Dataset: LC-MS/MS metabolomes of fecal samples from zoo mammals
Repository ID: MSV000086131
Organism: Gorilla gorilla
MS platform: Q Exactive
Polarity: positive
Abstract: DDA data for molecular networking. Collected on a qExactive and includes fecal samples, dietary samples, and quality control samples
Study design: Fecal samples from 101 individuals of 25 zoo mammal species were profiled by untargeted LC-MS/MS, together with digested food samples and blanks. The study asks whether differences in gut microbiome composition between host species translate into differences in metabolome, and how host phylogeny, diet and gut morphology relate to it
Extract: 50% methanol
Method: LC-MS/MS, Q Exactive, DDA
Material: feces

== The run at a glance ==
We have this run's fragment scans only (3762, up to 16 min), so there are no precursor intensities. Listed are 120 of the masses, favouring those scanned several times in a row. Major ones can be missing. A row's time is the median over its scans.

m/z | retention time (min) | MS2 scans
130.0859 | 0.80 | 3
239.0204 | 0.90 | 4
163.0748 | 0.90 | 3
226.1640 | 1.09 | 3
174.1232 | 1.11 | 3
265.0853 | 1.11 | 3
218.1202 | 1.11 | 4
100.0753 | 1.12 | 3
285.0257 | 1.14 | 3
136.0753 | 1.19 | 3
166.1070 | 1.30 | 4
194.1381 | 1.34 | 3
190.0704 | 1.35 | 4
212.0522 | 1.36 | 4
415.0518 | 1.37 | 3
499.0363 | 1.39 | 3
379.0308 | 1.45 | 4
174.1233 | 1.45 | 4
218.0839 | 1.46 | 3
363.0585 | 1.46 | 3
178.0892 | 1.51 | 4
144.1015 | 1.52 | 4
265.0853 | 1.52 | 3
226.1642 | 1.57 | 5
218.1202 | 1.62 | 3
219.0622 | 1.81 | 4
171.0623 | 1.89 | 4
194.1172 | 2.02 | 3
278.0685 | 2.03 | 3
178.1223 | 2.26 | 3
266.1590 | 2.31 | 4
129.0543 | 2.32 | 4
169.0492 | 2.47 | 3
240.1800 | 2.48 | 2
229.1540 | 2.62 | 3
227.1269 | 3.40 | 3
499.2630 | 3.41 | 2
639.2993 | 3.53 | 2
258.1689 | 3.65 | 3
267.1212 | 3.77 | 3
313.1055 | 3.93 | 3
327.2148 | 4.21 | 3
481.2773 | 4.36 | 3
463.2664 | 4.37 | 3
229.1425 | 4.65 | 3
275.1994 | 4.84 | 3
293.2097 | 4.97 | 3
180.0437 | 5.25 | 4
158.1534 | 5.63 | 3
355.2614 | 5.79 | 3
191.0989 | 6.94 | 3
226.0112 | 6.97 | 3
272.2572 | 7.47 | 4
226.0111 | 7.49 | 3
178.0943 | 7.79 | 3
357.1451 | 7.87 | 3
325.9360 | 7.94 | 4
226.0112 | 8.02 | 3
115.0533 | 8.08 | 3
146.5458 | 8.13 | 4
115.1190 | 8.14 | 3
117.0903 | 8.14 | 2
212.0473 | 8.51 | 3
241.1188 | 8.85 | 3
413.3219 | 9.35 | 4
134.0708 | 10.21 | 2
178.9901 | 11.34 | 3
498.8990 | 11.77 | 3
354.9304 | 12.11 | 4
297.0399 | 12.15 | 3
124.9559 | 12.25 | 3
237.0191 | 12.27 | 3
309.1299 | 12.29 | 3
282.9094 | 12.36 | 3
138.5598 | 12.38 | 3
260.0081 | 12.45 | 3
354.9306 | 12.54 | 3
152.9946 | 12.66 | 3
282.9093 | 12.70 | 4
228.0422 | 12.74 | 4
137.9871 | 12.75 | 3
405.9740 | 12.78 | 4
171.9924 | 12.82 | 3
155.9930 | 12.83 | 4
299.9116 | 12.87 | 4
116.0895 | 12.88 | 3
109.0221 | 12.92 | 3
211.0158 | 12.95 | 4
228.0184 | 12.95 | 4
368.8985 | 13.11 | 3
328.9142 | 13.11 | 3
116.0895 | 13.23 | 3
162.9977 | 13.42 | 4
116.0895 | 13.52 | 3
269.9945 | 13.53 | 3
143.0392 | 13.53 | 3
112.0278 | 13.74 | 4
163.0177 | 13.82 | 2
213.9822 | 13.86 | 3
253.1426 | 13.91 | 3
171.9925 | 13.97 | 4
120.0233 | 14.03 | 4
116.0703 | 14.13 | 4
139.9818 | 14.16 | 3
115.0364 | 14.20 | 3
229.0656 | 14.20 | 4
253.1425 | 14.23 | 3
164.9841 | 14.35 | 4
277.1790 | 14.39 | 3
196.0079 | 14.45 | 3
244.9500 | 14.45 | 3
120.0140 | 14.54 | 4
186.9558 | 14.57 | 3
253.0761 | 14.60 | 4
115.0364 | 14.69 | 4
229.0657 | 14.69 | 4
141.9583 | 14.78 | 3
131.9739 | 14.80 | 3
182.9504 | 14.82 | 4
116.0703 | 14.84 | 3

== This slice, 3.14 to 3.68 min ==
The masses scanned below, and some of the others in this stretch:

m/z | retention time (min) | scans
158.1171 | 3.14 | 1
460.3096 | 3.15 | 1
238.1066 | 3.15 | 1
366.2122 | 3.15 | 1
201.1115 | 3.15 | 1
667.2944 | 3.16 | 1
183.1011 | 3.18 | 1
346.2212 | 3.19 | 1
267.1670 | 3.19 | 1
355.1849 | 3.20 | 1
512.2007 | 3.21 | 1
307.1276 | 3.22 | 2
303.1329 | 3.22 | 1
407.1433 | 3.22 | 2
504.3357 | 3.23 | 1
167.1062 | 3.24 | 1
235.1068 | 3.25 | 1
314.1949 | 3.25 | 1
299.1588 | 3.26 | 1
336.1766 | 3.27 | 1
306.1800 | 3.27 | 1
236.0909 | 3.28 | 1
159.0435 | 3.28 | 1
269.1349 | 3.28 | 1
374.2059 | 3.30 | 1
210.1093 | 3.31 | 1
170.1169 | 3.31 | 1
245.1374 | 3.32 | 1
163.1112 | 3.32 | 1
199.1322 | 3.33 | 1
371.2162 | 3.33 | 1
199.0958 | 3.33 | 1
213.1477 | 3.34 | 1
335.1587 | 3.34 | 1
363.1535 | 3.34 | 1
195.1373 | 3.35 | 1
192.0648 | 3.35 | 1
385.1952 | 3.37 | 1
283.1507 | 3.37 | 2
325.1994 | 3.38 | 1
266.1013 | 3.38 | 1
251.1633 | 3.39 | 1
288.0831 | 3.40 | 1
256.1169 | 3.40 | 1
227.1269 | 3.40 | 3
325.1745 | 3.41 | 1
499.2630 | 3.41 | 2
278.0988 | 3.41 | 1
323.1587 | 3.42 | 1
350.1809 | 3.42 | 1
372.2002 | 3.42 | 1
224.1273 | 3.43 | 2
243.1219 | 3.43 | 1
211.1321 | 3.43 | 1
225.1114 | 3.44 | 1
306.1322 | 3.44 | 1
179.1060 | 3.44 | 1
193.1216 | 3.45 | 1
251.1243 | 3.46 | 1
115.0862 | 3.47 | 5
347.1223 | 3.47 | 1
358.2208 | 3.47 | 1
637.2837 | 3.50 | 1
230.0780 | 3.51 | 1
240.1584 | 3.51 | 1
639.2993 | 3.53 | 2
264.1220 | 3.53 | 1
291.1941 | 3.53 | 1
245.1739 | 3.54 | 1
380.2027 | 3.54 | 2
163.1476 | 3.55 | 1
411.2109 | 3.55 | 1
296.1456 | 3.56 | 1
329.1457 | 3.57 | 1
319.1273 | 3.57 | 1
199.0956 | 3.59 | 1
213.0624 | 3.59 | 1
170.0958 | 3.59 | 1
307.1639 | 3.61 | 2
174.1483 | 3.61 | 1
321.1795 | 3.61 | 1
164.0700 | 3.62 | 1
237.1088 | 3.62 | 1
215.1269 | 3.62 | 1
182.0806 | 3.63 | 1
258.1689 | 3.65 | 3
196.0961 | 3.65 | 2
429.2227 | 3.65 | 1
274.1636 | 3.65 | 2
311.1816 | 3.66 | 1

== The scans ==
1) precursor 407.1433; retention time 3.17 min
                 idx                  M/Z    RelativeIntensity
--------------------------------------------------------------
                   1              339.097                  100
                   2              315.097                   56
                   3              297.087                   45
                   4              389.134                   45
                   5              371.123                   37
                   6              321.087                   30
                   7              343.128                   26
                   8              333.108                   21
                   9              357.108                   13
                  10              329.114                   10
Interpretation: Likely formula C19H22N2O8 ([M+H]+, ion C19H23N2O8+).
Assigned peaks:
  m/z 297.087 C16H13N2O4+
  m/z 315.097 C16H15N2O5+
  m/z 321.087 C18H13N2O4+
  m/z 329.114 C17H17N2O5+
  m/z 333.108 C16H17N2O6+
  m/z 339.097 C18H15N2O5+
  m/z 343.128 C18H19N2O5+
  m/z 357.108 C18H17N2O6+
  m/z 371.123 C19H19N2O6+
  m/z 389.134 C19H21N2O7+

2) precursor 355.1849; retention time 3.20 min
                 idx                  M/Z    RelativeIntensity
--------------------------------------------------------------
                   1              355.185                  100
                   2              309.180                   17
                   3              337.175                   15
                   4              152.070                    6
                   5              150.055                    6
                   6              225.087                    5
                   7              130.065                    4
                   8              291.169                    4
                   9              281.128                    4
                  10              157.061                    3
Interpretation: Likely formula C17H26N2O6 ([M+H]+, ion C17H27N2O6+).
Assigned peaks:
  m/z 130.065 C9H8N+
  m/z 150.055 C8H8NO2+
  m/z 152.070 C8H10NO2+
  m/z 157.061 C6H9N2O3+
  m/z 225.087 C10H13N2O4+
  m/z 291.169 C16H23N2O3+
  m/z 309.180 C16H25N2O4+
  m/z 337.175 C17H25N2O5+
  m/z 355.185 C17H27N2O6+ (precursor)

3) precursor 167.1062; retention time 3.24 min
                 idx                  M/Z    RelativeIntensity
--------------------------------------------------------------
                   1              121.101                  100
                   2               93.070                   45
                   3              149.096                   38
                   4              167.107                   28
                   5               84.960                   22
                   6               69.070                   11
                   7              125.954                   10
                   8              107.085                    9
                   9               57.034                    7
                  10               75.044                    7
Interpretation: Composition C10H15O2+; not identified further.
Structure candidates for C10H14O2 [M+H]+, most likely first:
  0.20 3,6-dimethyl-3a,4,7,7a-tetrahydro-3H-1-benzofuran-2-one, CC1=CCC2C(C1)OC(=O)C2C
  0.04 Nepetalactone, CC1=COC(=O)C2C(C)CCC12
  0.03 CC1=CCC2C(C)C(=O)OCC12
  0.73 not listed
Assigned peaks:
  m/z 57.034 C3H5O+
  m/z 69.070 C5H9+
  m/z 75.044 C3H7O2+
  m/z 93.070 C7H9+
  m/z 107.085 C8H11+
  m/z 121.101 C9H13+
  m/z 149.096 C10H13O+
  m/z 167.107 C10H15O2+ (precursor)

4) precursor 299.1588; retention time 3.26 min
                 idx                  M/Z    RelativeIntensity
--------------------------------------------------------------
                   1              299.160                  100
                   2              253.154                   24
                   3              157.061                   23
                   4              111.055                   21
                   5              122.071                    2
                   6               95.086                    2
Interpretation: Ion formula probably C14H23N2O5+.
Assigned peaks:
  m/z 95.086 C7H11+
  m/z 111.055 C5H7N2O+
  m/z 157.061 C6H9N2O3+
  m/z 253.154 C13H21N2O3+
  m/z 299.160 C14H23N2O5+ (precursor)

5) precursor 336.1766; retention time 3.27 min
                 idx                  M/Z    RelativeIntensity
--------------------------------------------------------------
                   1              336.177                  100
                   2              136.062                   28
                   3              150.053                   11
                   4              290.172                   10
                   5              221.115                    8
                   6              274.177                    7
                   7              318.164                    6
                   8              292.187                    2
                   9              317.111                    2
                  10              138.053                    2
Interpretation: Composition C16H27NNaO5+; not identified further. Another ion of the same compound would help confirm this.
Assigned peaks:
  m/z 138.053 C5H9NNaO2+
  m/z 150.053 C6H9NNaO2+
  m/z 221.115 C11H18NaO3+
  m/z 274.177 C15H25NNaO2+
  m/z 290.172 C15H25NNaO3+
  m/z 292.187 C15H27NNaO3+
  m/z 336.177 C16H27NNaO5+ (precursor)

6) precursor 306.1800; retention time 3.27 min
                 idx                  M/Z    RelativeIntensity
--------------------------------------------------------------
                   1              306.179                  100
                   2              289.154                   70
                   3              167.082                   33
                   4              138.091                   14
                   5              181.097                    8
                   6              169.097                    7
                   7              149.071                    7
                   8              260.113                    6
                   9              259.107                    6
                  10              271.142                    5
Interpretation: Ion formula probably C16H24N3O3+.
Assigned peaks:
  m/z 138.091 C8H12NO+
  m/z 149.071 C8H9N2O+
  m/z 167.082 C8H11N2O2+
  m/z 169.097 C8H13N2O2+
  m/z 181.097 C9H13N2O2+
  m/z 289.154 C16H21N2O3+
  m/z 306.179 C16H24N3O3+ (precursor)

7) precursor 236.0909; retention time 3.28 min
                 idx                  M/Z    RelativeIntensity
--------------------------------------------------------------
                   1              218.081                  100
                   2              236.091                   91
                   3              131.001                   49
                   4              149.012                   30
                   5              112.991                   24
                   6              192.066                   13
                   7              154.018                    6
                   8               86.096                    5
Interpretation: Ion formula probably C12H14NO4+.
Assigned peaks:
  m/z 192.066 C10H10NO3+
  m/z 218.081 C12H12NO3+
  m/z 236.091 C12H14NO4+ (precursor)

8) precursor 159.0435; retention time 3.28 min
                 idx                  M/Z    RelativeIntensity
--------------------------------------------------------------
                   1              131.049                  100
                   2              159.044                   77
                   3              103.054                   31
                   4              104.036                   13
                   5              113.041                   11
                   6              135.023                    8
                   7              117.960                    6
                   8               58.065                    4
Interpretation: Composition C10H7O2+; not identified further.
Assigned peaks:
  m/z 103.054 C8H7+
  m/z 131.049 C9H7O+
  m/z 159.044 C10H7O2+ (precursor)

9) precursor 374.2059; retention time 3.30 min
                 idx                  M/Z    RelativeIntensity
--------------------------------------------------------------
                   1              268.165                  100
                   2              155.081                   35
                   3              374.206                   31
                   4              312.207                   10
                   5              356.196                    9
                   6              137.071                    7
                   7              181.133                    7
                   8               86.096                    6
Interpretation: Ion formula probably C20H28N3O4+. Another ion of the same compound would help confirm this.
Assigned peaks:
  m/z 86.096 C5H12N+
  m/z 137.071 C7H9N2O+
  m/z 155.081 C7H11N2O2+
  m/z 181.133 C10H17N2O+
  m/z 268.165 C13H22N3O3+
  m/z 312.207 C19H26N3O+
  m/z 356.196 C20H26N3O3+
  m/z 374.206 C20H28N3O4+ (precursor)

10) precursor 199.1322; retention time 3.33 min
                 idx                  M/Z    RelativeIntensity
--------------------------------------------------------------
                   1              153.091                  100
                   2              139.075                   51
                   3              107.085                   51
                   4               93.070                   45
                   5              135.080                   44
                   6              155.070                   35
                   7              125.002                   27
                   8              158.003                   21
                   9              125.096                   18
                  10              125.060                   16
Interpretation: Composition C11H19O3+; not identified further.
Assigned peaks:
  m/z 93.070 C7H9+
  m/z 107.085 C8H11+
  m/z 125.060 C7H9O2+
  m/z 125.096 C8H13O+
  m/z 135.080 C9H11O+
  m/z 139.075 C8H11O2+
  m/z 153.091 C9H13O2+
  m/z 155.070 C8H11O3+

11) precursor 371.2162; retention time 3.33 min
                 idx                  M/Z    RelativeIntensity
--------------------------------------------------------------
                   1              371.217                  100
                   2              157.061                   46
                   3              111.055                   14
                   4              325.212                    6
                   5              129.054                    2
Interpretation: Composition C18H31N2O6+; not identified further.
Assigned peaks:
  m/z 111.055 C5H7N2O+
  m/z 129.054 C6H9O3+
  m/z 157.061 C6H9N2O3+
  m/z 325.212 C17H29N2O4+
  m/z 371.217 C18H31N2O6+ (precursor)

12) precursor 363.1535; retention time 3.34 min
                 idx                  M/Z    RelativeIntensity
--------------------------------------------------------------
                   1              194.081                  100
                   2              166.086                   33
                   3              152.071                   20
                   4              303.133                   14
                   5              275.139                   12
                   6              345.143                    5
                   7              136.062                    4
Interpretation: Ion formula probably C18H23N2O6+.
Assigned peaks:
  m/z 152.071 C8H10NO2+
  m/z 166.086 C9H12NO2+
  m/z 194.081 C10H12NO3+
  m/z 275.139 C15H19N2O3+
  m/z 303.133 C16H19N2O4+
  m/z 345.143 C18H21N2O5+

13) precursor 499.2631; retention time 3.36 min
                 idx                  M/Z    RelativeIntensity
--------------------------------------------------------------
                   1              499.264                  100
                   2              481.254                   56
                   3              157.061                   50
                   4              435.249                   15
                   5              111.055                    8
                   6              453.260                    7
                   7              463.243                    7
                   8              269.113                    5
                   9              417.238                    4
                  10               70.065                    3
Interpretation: The ion is best explained as C24H39N2O9+.
Assigned peaks:
  m/z 70.065 C4H8N+
  m/z 111.055 C5H7N2O+
  m/z 157.061 C6H9N2O3+
  m/z 269.113 C12H17N2O5+
  m/z 417.238 C23H33N2O5+
  m/z 435.249 C23H35N2O6+
  m/z 453.260 C23H37N2O7+
  m/z 463.243 C24H35N2O7+
  m/z 481.254 C24H37N2O8+
  m/z 499.264 C24H39N2O9+ (precursor)

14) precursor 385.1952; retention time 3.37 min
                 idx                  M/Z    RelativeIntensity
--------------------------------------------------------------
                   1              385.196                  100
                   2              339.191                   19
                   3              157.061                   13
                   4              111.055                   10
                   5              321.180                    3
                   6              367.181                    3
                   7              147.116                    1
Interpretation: Composition C18H29N2O7+; not identified further.
Assigned peaks:
  m/z 111.055 C5H7N2O+
  m/z 147.116 C11H15+
  m/z 157.061 C6H9N2O3+
  m/z 321.180 C17H25N2O4+
  m/z 339.191 C17H27N2O5+
  m/z 385.196 C18H29N2O7+ (precursor)

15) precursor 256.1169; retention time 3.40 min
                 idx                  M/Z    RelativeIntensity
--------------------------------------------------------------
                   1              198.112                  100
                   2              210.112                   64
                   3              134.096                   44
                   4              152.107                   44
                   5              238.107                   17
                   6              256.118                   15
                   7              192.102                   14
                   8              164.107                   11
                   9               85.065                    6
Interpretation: Likely formula C12H17NO5 ([M+H]+, ion C12H18NO5+).
Assigned peaks:
  m/z 85.065 C5H9O+
  m/z 134.096 C9H12N+
  m/z 152.107 C9H14NO+
  m/z 164.107 C10H14NO+
  m/z 192.102 C11H14NO2+
  m/z 198.112 C10H16NO3+
  m/z 210.112 C11H16NO3+
  m/z 238.107 C12H16NO4+
  m/z 256.118 C12H18NO5+ (precursor)

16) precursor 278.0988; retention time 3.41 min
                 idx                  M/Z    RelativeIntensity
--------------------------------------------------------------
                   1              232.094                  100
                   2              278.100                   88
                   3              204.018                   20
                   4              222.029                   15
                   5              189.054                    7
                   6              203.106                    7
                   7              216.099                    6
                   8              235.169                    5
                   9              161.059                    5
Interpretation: Comes out with scan 15, and together they fit one molecule, C12H17NO5, as [M+H]+ there and [M+Na]+ here. The ion is then C12H17NNaO5+.
Assigned peaks:
  m/z 161.059 C10H9O2+
  m/z 189.054 C11H9O3+
  m/z 216.099 C11H15NNaO2+
  m/z 232.094 C11H15NNaO3+
  m/z 278.100 C12H17NNaO5+ (precursor)

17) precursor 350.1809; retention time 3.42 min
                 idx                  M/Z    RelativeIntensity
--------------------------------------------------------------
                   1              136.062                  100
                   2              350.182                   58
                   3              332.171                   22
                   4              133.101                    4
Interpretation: Likely formula C16H23N5O4 ([M+H]+, ion C16H24N5O4+).
Assigned peaks:
  m/z 133.101 C10H13+
  m/z 136.062 C5H6N5+
  m/z 332.171 C16H22N5O3+
  m/z 350.182 C16H24N5O4+ (precursor)

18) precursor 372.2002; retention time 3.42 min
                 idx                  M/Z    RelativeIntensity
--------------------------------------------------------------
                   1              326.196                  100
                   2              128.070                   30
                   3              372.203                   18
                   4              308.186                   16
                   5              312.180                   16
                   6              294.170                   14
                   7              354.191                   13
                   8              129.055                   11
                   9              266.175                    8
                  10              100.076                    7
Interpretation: Composition C18H30NO7+; not identified further.
Assigned peaks:
  m/z 100.076 C5H10NO+
  m/z 128.070 C6H10NO2+
  m/z 129.055 C6H9O3+
  m/z 266.175 C15H24NO3+
  m/z 294.170 C16H24NO4+
  m/z 308.186 C17H26NO4+
  m/z 312.180 C16H26NO5+
  m/z 326.196 C17H28NO5+
  m/z 354.191 C18H28NO6+
  m/z 372.203 C18H30NO7+ (precursor)

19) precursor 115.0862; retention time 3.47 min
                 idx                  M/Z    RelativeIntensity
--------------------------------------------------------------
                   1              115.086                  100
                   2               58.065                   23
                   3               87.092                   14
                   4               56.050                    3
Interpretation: Tentatively 1,3-Dimethyl-2-imidazolidinone, CN1CCN(C)C1=O (C5H10N2O, [M+H]+).
Structure candidates for C5H10N2O [M+H]+, most likely first:
  0.68 1,3-Dimethyl-2-imidazolidinone, CN1CCN(C)C1=O
  0.07 1-methylpiperazin-2-one, CN1CCNCC1=O
  0.25 not listed
Assigned peaks:
  m/z 56.050 C3H6N+
  m/z 58.065 C3H8N+
  m/z 87.092 C4H11N2+
  m/z 115.086 C5H11N2O+ (precursor)

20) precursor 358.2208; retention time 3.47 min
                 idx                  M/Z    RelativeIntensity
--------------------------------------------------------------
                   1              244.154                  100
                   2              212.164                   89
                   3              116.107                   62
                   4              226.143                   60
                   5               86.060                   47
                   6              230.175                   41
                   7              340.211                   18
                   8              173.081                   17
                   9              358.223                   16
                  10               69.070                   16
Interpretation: Ion formula probably C18H32NO6+.
Assigned peaks:
  m/z 69.070 C5H9+
  m/z 86.060 C4H8NO+
  m/z 116.107 C6H14NO+
  m/z 173.081 C8H13O4+
  m/z 212.164 C12H22NO2+
  m/z 226.143 C12H20NO3+
  m/z 230.175 C12H24NO3+
  m/z 244.154 C12H22NO4+
  m/z 340.211 C18H30NO5+
  m/z 358.223 C18H32NO6+ (precursor)

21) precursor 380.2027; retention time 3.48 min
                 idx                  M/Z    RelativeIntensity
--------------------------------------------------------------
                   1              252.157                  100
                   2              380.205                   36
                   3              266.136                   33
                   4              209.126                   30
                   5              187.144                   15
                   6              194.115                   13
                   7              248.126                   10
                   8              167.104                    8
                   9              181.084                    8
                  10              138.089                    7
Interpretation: Ion formula probably C18H31NNaO6+.
Assigned peaks:
  m/z 138.089 C6H13NNaO+
  m/z 167.104 C8H16NaO2+
  m/z 181.084 C8H14NaO3+
  m/z 194.115 C9H17NNaO2+
  m/z 248.126 C12H19NNaO3+
  m/z 252.157 C12H23NNaO3+
  m/z 266.136 C12H21NNaO4+
  m/z 380.205 C18H31NNaO6+ (precursor)

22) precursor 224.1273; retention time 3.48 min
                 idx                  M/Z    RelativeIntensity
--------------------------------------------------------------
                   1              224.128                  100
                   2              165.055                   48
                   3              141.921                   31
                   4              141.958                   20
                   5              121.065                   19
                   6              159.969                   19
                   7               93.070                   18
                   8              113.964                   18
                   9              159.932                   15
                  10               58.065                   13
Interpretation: Composition C12H18NO3+; not identified further.

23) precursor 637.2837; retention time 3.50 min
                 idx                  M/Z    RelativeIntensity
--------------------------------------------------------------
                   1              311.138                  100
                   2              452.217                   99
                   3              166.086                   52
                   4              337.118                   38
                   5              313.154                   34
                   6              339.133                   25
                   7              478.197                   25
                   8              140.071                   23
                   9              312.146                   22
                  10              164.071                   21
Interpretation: Likely formula C33H40N4O9 ([M+H]+, ion C33H41N4O9+).
Structure candidates for C33H40N4O9 [M+H]+, most likely first:
  0.06 CC1=C(CCC(=O)O)C(=Cc2[nH]c(CC3NC(=O)C(C(O)CO)=C3C)c(C)c2CCC(=O)O)N=C1C=C1NC(=O)C(C)=C1CCO (in silico)
  0.04 Cc1c(C=O)[nH]c(Cc2[nH]c3c(c2C)C(=O)C(C(=O)O)C3c2[nH]c(CC3NC(=O)C(CO)C3C)c(C)c2CCC(=O)O)c1CCO (in silico)
  0.90 not listed
Assigned peaks:
  m/z 140.071 C7H10NO2+
  m/z 164.071 C9H10NO2+
  m/z 166.086 C9H12NO2+
  m/z 311.138 C18H19N2O3+
  m/z 312.146 C18H20N2O3+•
  m/z 313.154 C18H21N2O3+
  m/z 337.118 C19H17N2O4+
  m/z 339.133 C19H19N2O4+
  m/z 452.217 C25H30N3O5+
  m/z 478.197 C26H28N3O6+

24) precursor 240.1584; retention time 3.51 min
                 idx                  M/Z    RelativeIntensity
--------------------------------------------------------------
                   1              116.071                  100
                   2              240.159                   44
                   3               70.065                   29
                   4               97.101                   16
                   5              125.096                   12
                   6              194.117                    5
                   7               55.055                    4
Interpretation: Level 3: related to the [M+H-H2O]+ ion of 3-hydroxylauroyl proline, CCCCCCCCCC(O)CC(=O)N1CCCC1C(=O)O, with -C4H8 (-56.0626 Da). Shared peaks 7, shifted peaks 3. That gives C13H22NO3+. The scaffold is a hypothesis.
Assigned peaks:
  m/z 55.055 C4H7+
  m/z 70.065 C4H8N+
  m/z 97.101 C7H13+
  m/z 116.071 C5H10NO2+
  m/z 125.096 C8H13O+
  m/z 240.159 C13H22NO3+ (precursor)

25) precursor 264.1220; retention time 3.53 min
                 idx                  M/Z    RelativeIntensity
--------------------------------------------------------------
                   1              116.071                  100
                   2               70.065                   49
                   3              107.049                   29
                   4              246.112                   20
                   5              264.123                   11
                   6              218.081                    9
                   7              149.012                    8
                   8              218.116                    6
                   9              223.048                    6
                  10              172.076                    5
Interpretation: Likely formula C14H17NO4 ([M+H]+, ion C14H18NO4+).
Structure candidates for C14H17NO4 [M+H]+, most likely first:
  0.19 O=C(O)C1CCCN1C(=O)CCc1ccc(O)cc1 (in silico)
  0.81 not listed
Assigned peaks:
  m/z 70.065 C4H8N+
  m/z 107.049 C7H7O+
  m/z 116.071 C5H10NO2+
  m/z 172.076 C11H10NO+
  m/z 218.081 C12H12NO3+
  m/z 246.112 C14H16NO3+
  m/z 264.123 C14H18NO4+ (precursor)

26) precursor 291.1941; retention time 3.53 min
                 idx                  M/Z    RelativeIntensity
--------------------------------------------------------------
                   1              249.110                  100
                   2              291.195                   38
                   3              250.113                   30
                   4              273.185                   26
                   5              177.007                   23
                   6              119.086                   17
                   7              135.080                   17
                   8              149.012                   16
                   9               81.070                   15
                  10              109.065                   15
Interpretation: Composition C18H27O3+; not identified further.
Assigned peaks:
  m/z 81.070 C6H9+
  m/z 109.065 C7H9O+
  m/z 119.086 C9H11+
  m/z 135.080 C9H11O+
  m/z 273.185 C18H25O2+
  m/z 291.195 C18H27O3+ (precursor)

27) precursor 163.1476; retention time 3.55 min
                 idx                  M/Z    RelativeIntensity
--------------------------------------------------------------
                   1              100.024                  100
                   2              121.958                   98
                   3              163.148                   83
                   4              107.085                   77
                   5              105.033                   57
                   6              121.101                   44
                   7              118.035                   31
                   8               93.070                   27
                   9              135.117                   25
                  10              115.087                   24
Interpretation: Composition C12H19+; not identified further. This scan alone may not settle the call. Much of the strong signal is not assigned to this ion.

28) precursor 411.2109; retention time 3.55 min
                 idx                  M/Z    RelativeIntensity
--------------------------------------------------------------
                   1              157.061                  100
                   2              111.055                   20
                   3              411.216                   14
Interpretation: Ion C20H31N2O7+; neutral C20H30N2O7, RDBE 7; structure open.
Assigned peaks:
  m/z 111.055 C5H7N2O+
  m/z 157.061 C6H9N2O3+
  m/z 411.216 C20H31N2O7+ (precursor)

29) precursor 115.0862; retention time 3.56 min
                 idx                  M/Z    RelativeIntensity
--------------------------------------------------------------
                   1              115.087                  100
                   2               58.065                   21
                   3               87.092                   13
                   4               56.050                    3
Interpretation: Tentatively 1,3-Dimethyl-2-imidazolidinone, CN1CCN(C)C1=O (C5H10N2O, [M+H]+).
Structure candidates for C5H10N2O [M+H]+, most likely first:
  0.68 1,3-Dimethyl-2-imidazolidinone, CN1CCN(C)C1=O
  0.07 1-methylpiperazin-2-one, CN1CCNCC1=O
  0.25 not listed
Assigned peaks:
  m/z 56.050 C3H6N+
  m/z 58.065 C3H8N+
  m/z 87.092 C4H11N2+
  m/z 115.087 C5H11N2O+ (precursor)

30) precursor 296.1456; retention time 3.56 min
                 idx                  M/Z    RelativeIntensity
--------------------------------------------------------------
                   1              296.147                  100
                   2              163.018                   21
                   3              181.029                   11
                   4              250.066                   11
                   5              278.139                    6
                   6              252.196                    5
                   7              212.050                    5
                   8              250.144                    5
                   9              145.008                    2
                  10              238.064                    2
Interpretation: Composition C13H23NNaO5+; not identified further. Another ion of the same compound would help confirm this.

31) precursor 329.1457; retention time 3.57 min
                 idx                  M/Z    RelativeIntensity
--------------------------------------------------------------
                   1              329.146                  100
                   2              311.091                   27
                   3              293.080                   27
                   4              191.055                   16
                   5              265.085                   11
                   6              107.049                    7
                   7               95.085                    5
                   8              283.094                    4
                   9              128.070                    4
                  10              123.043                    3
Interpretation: Ion formula probably C16H22N2NaO4+. This scan alone may not settle the call.

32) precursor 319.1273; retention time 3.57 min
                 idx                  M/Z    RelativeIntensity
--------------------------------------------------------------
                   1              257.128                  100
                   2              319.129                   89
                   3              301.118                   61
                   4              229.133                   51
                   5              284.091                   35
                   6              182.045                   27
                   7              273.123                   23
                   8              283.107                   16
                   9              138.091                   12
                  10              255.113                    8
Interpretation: Composition C16H19N2O5+; not identified further.
Assigned peaks:
  m/z 138.091 C8H12NO+
  m/z 182.045 C8H8NO4+
  m/z 229.133 C14H17N2O+
  m/z 255.113 C15H15N2O2+
  m/z 257.128 C15H17N2O2+
  m/z 273.123 C15H17N2O3+
  m/z 283.107 C16H15N2O3+
  m/z 284.091 C16H14NO4+
  m/z 301.118 C16H17N2O4+
  m/z 319.129 C16H19N2O5+ (precursor)

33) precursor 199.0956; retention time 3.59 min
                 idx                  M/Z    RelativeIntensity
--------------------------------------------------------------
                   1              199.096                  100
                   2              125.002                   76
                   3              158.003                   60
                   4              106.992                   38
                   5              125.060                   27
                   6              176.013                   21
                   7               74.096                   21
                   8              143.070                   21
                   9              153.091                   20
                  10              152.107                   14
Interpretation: Ion formula probably C10H15O4+. Another ion of the same compound would help confirm this. Much of the strong signal is not assigned to this ion.

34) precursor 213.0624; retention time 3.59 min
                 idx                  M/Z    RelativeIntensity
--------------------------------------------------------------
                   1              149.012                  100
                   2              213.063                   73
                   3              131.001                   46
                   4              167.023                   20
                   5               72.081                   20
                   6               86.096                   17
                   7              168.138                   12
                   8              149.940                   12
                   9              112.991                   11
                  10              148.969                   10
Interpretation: Low-mass fragments fit 72.081 C4H10N+.

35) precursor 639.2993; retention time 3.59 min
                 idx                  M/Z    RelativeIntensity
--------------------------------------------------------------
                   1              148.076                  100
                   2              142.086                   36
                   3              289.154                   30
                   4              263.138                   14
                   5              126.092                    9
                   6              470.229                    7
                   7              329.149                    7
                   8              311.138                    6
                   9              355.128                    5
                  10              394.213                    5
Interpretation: Likely formula C33H42N4O9 ([M+H]+, ion C33H43N4O9+). This scan alone may not settle the call.
Assigned peaks:
  m/z 126.092 C7H12NO+
  m/z 142.086 C7H12NO2+
  m/z 148.076 C9H10NO+
  m/z 263.138 C14H19N2O3+
  m/z 289.154 C16H21N2O3+
  m/z 311.138 C18H19N2O3+
  m/z 329.149 C18H21N2O4+
  m/z 355.128 C19H19N2O5+
  m/z 394.213 C23H28N3O3+
  m/z 470.229 C25H32N3O6+

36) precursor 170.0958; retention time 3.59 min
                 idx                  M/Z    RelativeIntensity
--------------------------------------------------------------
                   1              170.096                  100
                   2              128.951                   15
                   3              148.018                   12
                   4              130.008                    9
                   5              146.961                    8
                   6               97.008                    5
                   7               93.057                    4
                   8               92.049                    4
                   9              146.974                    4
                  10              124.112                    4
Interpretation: Ion formula probably C12H12N+. May be an in-source fragment.

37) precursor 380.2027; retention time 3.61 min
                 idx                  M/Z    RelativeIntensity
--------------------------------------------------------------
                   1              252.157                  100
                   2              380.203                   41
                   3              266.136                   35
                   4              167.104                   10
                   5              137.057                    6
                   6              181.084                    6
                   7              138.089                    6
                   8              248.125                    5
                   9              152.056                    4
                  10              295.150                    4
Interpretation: Likely formula C18H31NO6 ([M+Na]+, ion C18H31NNaO6+).
Assigned peaks:
  m/z 137.057 C6H10NaO2+
  m/z 138.089 C6H13NNaO+
  m/z 167.104 C8H16NaO2+
  m/z 181.084 C8H14NaO3+
  m/z 248.125 C12H19NNaO3+
  m/z 252.157 C12H23NNaO3+
  m/z 266.136 C12H21NNaO4+
  m/z 380.203 C18H31NNaO6+ (precursor)

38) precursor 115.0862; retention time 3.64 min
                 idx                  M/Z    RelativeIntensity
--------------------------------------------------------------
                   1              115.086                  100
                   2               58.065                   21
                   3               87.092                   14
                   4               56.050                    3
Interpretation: Tentatively 1,3-Dimethyl-2-imidazolidinone, CN1CCN(C)C1=O (C5H10N2O, [M+H]+).
Structure candidates for C5H10N2O [M+H]+, most likely first:
  0.68 1,3-Dimethyl-2-imidazolidinone, CN1CCN(C)C1=O
  0.07 1-methylpiperazin-2-one, CN1CCNCC1=O
  0.25 not listed
Assigned peaks:
  m/z 56.050 C3H6N+
  m/z 58.065 C3H8N+
  m/z 87.092 C4H11N2+
  m/z 115.086 C5H11N2O+ (precursor)

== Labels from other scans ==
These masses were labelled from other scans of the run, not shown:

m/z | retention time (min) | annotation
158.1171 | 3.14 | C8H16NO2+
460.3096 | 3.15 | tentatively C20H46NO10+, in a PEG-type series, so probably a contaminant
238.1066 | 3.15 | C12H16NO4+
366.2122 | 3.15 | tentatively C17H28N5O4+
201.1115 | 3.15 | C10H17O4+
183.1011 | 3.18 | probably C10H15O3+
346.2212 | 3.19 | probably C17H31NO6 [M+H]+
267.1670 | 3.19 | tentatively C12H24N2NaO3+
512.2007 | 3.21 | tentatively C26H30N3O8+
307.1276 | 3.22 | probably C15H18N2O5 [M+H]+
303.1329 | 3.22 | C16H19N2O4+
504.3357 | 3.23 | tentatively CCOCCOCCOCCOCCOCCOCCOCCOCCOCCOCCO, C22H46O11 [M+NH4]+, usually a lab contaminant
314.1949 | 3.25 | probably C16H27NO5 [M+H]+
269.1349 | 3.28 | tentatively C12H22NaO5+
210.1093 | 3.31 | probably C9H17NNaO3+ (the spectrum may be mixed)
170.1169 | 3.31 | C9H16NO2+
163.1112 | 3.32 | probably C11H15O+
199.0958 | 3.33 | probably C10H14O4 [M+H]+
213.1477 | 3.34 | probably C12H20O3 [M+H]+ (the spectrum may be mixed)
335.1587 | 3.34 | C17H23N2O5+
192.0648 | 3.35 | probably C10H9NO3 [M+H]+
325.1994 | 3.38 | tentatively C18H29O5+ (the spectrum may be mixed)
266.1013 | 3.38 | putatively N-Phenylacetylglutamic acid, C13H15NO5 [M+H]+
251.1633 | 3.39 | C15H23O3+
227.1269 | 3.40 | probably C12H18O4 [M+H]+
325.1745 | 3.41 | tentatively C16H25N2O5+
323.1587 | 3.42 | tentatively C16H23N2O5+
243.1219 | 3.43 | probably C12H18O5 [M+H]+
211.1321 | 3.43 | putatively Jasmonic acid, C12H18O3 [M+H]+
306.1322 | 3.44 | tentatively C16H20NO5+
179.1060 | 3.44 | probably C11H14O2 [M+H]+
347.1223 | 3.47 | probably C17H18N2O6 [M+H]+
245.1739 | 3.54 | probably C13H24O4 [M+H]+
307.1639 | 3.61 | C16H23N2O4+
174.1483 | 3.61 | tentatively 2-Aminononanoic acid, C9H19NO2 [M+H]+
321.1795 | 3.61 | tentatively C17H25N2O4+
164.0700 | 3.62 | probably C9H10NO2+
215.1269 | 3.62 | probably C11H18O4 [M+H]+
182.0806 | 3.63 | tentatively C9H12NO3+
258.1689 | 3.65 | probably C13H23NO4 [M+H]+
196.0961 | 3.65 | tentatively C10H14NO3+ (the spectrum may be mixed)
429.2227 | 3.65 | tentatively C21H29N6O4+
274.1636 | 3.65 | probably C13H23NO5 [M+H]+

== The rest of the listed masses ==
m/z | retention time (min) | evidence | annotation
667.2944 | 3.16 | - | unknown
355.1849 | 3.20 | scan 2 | probably C17H26N2O6 [M+H]+
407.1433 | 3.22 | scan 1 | probably C19H22N2O8 [M+H]+
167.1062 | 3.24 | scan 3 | C10H15O2+
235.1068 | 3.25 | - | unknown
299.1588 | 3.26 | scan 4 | tentatively C14H23N2O5+
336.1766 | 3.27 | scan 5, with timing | probably [M+Na]+ of the molecule that gives 314.1949 (C16H27NO5)
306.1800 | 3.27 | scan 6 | tentatively C16H24N3O3+
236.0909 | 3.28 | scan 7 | tentatively C12H14NO4+
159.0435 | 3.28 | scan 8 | C10H7O2+
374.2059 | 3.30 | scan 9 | tentatively C20H28N3O4+
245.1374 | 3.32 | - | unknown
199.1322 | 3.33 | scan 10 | C11H19O3+
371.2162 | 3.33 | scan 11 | C18H31N2O6+
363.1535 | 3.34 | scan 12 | tentatively C18H23N2O6+
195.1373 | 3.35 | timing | probably [M+H-H2O]+ of the molecule that gives 213.1477 (C12H20O3)
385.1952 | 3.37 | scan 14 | C18H29N2O7+
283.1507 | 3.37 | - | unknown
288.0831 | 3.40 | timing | probably [M+Na]+ of the molecule that gives 266.1013 (putatively N-Phenylacetylglutamic acid)
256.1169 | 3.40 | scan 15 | probably C12H17NO5 [M+H]+
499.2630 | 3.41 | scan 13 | C24H39N2O9+
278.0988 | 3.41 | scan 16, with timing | probably [M+Na]+ of the molecule that gives 256.1169 (C12H17NO5)
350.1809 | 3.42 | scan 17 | probably C16H23N5O4 [M+H]+
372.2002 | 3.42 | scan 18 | C18H30NO7+
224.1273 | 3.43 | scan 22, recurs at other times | probably C12H18NO3+ (perhaps background, or a peak's tail)
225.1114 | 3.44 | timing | probably [M+H-H2O]+ of the molecule that gives 243.1219 (C12H18O5)
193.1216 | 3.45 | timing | probably [M+H-H2O]+ of the molecule that gives 211.1321 (putatively Jasmonic acid)
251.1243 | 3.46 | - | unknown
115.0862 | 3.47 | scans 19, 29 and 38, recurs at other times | tentatively 1,3-Dimethyl-2-imidazolidinone, C5H10N2O [M+H]+ (perhaps background, or a peak's tail)
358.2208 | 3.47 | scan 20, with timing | probably [M+H]+ of the molecule that gives 380.2027 (C18H31NO6)
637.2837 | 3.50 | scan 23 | probably C33H40N4O9 [M+H]+
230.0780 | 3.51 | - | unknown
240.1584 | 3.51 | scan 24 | C13H22NO3+
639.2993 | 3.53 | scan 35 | probably C33H42N4O9 [M+H]+
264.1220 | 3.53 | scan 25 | probably C14H17NO4 [M+H]+
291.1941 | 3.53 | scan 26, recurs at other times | C18H27O3+ (perhaps background, or a peak's tail)
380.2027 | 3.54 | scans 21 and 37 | probably C18H31NO6 [M+Na]+
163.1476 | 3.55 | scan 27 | probably C12H19+ (the spectrum may be mixed)
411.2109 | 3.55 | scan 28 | C20H31N2O7+
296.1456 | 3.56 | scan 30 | probably C13H23NNaO5+
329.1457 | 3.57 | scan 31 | tentatively C16H22N2NaO4+
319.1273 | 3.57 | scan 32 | C16H19N2O5+
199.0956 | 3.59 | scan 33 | tentatively C10H15O4+ (the spectrum may be mixed)
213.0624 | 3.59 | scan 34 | unknown
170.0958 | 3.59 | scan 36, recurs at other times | tentatively C12H12N+ (perhaps background, or a peak's tail)
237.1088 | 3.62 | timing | probably [M+Na]+ of the molecule that gives 215.1269 (C11H18O4)
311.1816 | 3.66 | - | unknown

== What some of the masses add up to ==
- At 3.25 min, 2 masses probably come from one molecule, C16H27NO5: 314.1949 [M+H]+ and 336.1766 [M+Na]+.
- At 3.34 min, 2 masses probably come from one molecule, C12H20O3: 213.1477 [M+H]+ and 195.1373 [M+H-H2O]+.
- At 3.38 min, 2 masses probably come from one molecule, putatively N-Phenylacetylglutamic acid (C13H15NO5): 266.1013 [M+H]+ and 288.0831 [M+Na]+.
- At 3.40 min, 2 masses probably come from one molecule, C12H17NO5: 256.1169 [M+H]+ and 278.0988 [M+Na]+.
- At 3.43 min, 2 masses probably come from one molecule, C12H18O5: 243.1219 [M+H]+ and 225.1114 [M+H-H2O]+.
- At 3.43 min, 2 masses probably come from one molecule, putatively Jasmonic acid (C12H18O3): 211.1321 [M+H]+ and 193.1216 [M+H-H2O]+.
- At 3.54 min, 2 masses probably come from one molecule, C18H31NO6: 380.2027 [M+Na]+ and 358.2208 [M+H]+.
- At 3.62 min, 2 masses probably come from one molecule, C11H18O4: 215.1269 [M+H]+ and 237.1088 [M+Na]+.